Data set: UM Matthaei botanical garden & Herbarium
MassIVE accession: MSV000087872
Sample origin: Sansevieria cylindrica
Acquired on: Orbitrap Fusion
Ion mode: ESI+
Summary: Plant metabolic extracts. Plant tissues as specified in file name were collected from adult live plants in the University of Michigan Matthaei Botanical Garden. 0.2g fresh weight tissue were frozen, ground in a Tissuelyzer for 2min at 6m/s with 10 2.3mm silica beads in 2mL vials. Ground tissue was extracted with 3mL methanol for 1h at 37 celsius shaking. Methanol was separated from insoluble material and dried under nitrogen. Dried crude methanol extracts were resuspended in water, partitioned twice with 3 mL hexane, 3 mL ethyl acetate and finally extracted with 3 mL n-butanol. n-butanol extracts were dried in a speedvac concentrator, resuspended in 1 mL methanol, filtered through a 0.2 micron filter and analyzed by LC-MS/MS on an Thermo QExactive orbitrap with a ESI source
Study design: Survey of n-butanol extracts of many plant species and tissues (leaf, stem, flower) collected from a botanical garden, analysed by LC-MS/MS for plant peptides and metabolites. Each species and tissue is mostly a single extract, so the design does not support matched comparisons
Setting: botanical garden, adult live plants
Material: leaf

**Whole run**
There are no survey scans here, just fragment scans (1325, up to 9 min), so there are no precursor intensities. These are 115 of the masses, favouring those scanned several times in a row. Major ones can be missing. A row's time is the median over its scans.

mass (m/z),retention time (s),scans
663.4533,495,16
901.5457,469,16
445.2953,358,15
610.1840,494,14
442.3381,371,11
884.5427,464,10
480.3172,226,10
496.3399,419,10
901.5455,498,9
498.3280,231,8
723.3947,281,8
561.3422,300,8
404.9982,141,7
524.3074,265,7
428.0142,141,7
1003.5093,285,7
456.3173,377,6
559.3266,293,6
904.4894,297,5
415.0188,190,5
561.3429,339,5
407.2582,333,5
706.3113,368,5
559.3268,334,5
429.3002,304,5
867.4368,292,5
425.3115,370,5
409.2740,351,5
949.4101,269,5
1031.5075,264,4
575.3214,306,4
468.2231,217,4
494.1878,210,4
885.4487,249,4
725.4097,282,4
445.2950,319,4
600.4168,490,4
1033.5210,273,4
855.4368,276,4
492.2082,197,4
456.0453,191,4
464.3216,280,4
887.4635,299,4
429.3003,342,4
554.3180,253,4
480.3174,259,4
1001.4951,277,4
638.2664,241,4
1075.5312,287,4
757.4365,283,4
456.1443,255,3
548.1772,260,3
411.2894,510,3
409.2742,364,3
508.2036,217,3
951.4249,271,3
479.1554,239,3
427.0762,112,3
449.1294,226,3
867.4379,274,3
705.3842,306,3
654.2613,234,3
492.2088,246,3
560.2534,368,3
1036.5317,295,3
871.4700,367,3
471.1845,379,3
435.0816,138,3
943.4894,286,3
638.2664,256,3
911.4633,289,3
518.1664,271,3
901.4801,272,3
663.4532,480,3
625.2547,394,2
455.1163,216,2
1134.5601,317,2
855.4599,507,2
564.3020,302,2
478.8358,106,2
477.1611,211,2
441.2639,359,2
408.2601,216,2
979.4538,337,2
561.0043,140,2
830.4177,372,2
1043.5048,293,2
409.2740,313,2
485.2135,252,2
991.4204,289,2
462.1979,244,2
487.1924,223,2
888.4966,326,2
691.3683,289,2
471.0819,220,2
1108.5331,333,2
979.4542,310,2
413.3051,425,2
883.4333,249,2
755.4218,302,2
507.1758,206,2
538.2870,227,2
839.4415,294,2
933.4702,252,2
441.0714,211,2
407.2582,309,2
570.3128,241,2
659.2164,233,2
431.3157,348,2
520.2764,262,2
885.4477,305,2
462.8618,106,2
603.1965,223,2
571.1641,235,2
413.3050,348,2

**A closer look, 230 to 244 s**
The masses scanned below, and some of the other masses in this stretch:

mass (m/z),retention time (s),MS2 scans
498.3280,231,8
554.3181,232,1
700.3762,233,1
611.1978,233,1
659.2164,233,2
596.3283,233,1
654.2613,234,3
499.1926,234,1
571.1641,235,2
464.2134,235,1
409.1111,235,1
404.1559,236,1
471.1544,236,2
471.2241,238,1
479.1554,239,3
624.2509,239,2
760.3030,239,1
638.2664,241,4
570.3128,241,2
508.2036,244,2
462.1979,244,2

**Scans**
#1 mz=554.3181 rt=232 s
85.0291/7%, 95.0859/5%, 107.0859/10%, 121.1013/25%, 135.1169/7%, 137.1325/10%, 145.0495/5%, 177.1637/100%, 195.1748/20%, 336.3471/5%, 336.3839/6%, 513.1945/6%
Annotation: Peaks explained: 195.1748 C13H23O+, 177.1637 C13H21+, 137.1325 C10H17+, 121.1013 C9H13+, 107.0859 C8H11+, 85.0291 C4H5O2+. Likely formula C25H44O12 ([M+NH4]+, ion C25H48NO12+).

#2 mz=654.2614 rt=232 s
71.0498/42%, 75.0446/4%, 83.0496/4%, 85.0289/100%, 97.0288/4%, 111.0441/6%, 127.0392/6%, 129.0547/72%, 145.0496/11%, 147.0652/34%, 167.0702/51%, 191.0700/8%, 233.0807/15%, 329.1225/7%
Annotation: Peaks explained: 129.0547 C6H9O3+, 85.0289 C4H5O2+. Likely formula C27H40O17 ([M+NH4]+, ion C27H44NO17+).

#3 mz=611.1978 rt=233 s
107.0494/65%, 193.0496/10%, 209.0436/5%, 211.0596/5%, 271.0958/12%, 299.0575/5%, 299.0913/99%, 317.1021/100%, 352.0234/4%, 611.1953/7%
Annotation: Likely formula C28H34O15 ([M+H]+, ion C28H35O15+).

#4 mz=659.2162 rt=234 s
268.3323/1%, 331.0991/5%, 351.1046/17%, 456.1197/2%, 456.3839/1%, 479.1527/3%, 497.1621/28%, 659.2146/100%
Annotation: Elutes with scan 2, and the two masses fit one molecule, C27H40O17, as [M+NH4]+ there and [M+Na]+ here. So this ion is probably C27H40NaO17+.

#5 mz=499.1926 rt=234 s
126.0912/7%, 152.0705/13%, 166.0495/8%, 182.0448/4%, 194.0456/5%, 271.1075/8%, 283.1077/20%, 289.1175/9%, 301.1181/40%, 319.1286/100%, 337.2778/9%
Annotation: Mass differences fit C6H12O6 to 319.1286. Fragment formulas: 319.1286 C16H19N2O5+, 301.1181 C16H17N2O4+, 289.1175 C15H17N2O4+, 152.0705 C8H10NO2+. Likely formula C22H30N2O11 ([M+H]+, ion C22H31N2O11+).

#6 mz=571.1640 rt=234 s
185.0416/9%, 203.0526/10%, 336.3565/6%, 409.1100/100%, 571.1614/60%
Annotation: Mass differences fit C6H10O5 to 409.1100. [M+Na]+ of C23H32O15; probably Sibiricose A6, COc1cc(C=CC(=O)OC2C(O)C(CO)OC2(CO)OC2OC(CO)C(O)C(O)C2O)cc(OC)c1O or a near isomer.

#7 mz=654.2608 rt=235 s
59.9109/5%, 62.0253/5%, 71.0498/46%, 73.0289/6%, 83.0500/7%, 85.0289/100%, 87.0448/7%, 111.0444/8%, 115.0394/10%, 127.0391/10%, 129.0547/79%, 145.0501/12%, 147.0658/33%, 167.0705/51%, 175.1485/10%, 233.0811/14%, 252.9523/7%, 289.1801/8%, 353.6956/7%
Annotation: Likely formula C27H40O17 ([M+NH4]+, ion C27H44NO17+).

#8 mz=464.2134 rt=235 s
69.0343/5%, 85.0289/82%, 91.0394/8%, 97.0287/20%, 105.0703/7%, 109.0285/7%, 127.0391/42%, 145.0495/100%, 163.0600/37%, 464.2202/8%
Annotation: Likely formula C20H30O11 ([M+NH4]+, ion C20H34NO11+).
Chance of each structure for C20H30O11 [M+NH4]+:
OCC1OC(OCC2OC(OCCc3ccccc3)C(O)C(O)C2O)C(O)C(O)C1O: 13%
Phenethyl sophoroside, OCC1OC(OC2C(OCCc3ccccc3)OC(CO)C(O)C2O)C(O)C(O)C1O: 7%
something else: 80%

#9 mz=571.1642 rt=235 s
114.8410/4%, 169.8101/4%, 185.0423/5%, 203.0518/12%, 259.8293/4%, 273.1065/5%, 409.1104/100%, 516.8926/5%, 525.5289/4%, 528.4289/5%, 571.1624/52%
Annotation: Mass differences fit C6H10O5 to 409.1104. [M+Na]+ of C23H32O15; probably Sibiricose A6, COc1cc(C=CC(=O)OC2C(O)C(CO)OC2(CO)OC2OC(CO)C(O)C(O)C2O)cc(OC)c1O or a near isomer.

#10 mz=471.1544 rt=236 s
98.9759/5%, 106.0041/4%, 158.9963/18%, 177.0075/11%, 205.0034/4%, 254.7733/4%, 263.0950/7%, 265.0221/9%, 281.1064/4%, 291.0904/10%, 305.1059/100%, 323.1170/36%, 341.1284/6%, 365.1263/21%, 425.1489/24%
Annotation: Likely iron adduct ion: FeC18H31N4O7+.

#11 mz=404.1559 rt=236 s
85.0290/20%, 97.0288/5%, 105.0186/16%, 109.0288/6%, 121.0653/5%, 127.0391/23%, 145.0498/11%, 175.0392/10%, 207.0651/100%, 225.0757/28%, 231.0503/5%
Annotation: Tentatively Sinapic acid O-glucoside, COc1cc(C=CC(=O)O)cc(OC)c1OC1OC(CO)C(O)C(O)C1O or a related isomer (C17H22O10, [M+NH4]+). Likely class: Organooxygen compounds.
Chance of each structure for C17H22O10 [M+NH4]+:
Sinapic acid O-glucoside, COc1cc(C=CC(=O)O)cc(OC)c1OC1OC(CO)C(O)C(O)C1O: 44%
Sinapoylhexoside, COc1cc(C=CC(=O)OC2OC(CO)C(O)C(O)C2O)cc(OC)c1O: 40%
something else: 16%

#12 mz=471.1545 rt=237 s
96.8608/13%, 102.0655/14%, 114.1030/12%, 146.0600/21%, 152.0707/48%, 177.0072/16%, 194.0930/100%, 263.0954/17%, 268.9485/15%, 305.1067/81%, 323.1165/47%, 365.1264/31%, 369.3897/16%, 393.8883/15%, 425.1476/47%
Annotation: Fragments with one fitting formula: 152.0707 C8H10NO2+, 102.0655 C3H8N3O+. Tentative formulas, best first: C19H27N4O8S+ 0.15. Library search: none.

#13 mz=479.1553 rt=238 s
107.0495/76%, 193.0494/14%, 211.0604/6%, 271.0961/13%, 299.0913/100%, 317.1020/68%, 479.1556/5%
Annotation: Fragments: 299.0913 C17H15O5+, 107.0495 C7H7O+. The ion is C23H27O11+.

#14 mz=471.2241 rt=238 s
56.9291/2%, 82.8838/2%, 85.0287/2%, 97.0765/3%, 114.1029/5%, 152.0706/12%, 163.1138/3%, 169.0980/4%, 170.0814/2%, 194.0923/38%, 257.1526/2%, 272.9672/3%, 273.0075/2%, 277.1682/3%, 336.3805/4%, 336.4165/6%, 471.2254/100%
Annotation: Fragments with one fitting formula: 170.0814 C8H12NO3+, 97.0765 C5H9N2+, 85.0287 C4H5O2+. Tentative formulas, best first: C24H31N4O6+ 0.10. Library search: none.

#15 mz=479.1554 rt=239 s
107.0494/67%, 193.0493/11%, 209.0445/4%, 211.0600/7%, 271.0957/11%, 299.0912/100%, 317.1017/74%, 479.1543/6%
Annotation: Mass differences fit C6H10O5 to 317.1017, C6H12O6 to 299.0912. Fragment formulas: 317.1017 C17H17O6+, 299.0912 C17H15O5+, 271.0957 C16H15O4+, 211.0600 C10H11O5+, 193.0493 C10H9O4+, 107.0494 C7H7O+. Likely formula C23H26O11 ([M+H]+, ion C23H27O11+).

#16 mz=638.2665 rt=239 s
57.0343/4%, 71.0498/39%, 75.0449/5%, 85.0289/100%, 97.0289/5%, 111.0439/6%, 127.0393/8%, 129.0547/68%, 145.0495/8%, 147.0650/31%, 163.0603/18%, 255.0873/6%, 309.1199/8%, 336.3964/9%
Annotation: Assigned product ions: 147.0650 C6H11O4+, 129.0547 C6H9O3+, 85.0289 C4H5O2+, 71.0498 C4H7O+. Likely formula C27H40O16 ([M+NH4]+, ion C27H44NO16+).

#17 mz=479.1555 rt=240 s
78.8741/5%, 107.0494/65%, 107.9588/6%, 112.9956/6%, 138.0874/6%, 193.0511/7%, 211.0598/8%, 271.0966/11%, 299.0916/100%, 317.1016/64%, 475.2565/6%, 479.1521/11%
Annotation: Mass differences fit C6H10O5 to 317.1016, C6H12O6 to 299.0916. Likely formula C23H26O11 ([M+H]+, ion C23H27O11+).

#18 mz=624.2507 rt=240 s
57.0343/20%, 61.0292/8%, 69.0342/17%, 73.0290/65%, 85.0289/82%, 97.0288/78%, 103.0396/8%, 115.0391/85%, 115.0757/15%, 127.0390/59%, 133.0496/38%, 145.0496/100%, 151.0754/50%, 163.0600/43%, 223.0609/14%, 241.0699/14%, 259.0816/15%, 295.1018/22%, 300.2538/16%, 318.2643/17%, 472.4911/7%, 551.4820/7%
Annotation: Likely formula C26H38O16 ([M+NH4]+, ion C26H42NO16+). Likely class: Organooxygen compounds.

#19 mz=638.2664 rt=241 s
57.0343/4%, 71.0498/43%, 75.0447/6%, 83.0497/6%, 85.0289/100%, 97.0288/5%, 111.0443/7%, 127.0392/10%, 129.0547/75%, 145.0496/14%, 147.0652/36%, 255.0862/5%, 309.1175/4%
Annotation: Likely formula C27H40O16 ([M+NH4]+, ion C27H44NO16+).

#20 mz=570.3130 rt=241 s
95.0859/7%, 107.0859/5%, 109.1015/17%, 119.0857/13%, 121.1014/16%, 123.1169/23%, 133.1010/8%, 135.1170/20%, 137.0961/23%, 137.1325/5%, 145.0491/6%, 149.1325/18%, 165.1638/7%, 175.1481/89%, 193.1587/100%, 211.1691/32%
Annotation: Peaks explained: 211.1691 C13H23O2+, 193.1587 C13H21O+, 175.1481 C13H19+, 137.0961 C9H13O+, 135.1170 C10H15+, 123.1169 C9H15+. Likely formula C25H44O13 ([M+NH4]+, ion C25H48NO13+).

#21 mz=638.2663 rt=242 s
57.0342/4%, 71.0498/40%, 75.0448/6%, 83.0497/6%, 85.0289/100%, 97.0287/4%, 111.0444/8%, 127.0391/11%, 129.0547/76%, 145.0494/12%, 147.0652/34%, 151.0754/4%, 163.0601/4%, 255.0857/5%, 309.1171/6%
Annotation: Assigned product ions: 129.0547 C6H9O3+, 85.0289 C4H5O2+. Likely formula C27H40O16 ([M+NH4]+, ion C27H44NO16+).

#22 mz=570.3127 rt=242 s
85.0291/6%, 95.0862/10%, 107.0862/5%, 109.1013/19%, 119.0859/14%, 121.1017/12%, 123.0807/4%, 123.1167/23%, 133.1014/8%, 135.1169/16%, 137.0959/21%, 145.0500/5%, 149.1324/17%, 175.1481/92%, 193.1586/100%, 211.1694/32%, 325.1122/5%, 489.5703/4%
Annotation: Likely formula C25H44O13 ([M+NH4]+, ion C25H48NO13+).

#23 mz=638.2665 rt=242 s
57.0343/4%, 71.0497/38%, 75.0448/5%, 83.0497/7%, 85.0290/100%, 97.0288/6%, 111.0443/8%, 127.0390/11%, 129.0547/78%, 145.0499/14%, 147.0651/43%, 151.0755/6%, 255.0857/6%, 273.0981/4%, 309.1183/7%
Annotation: Likely formula C27H40O16 ([M+NH4]+, ion C27H44NO16+).

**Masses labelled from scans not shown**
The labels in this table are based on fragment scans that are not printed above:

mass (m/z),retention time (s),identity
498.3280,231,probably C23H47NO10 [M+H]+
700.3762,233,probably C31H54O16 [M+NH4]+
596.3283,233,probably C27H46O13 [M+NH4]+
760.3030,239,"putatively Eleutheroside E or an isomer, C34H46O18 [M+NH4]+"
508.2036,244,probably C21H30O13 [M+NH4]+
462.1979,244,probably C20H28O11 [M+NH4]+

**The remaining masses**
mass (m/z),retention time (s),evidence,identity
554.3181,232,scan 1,probably C25H44O12 [M+NH4]+
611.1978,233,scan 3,probably C28H34O15 [M+H]+
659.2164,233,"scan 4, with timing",probably [M+Na]+ of the molecule that gives 654.2613 (C27H40O17)
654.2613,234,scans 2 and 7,probably C27H40O17 [M+NH4]+
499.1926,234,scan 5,probably C22H30N2O11 [M+H]+
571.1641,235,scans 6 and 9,"likely Sibiricose A6 or an isomer, C23H32O15 [M+Na]+"
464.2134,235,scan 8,probably C20H30O11 [M+NH4]+
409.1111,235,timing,probably [M+Na]+ of the molecule that gives 404.1559 (tentatively Sinapic acid O-glucoside or an isomer)
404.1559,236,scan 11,"tentatively Sinapic acid O-glucoside or an isomer, C17H22O10 [M+NH4]+"
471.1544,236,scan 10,probably an iron adduct ion
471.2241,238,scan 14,unknown
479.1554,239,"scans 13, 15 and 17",probably C23H26O11 [M+H]+
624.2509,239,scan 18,probably C26H38O16 [M+NH4]+
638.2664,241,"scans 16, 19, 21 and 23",probably C27H40O16 [M+NH4]+
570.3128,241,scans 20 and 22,probably C25H44O13 [M+NH4]+

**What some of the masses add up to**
- At 234 s, 2 masses probably come from one molecule, C27H40O17: 654.2613 [M+NH4]+ and 659.2164 [M+Na]+.
- At 236 s, 2 masses probably come from one molecule, tentatively Sinapic acid O-glucoside or an isomer (C17H22O10): 404.1559 [M+NH4]+ and 409.1111 [M+Na]+.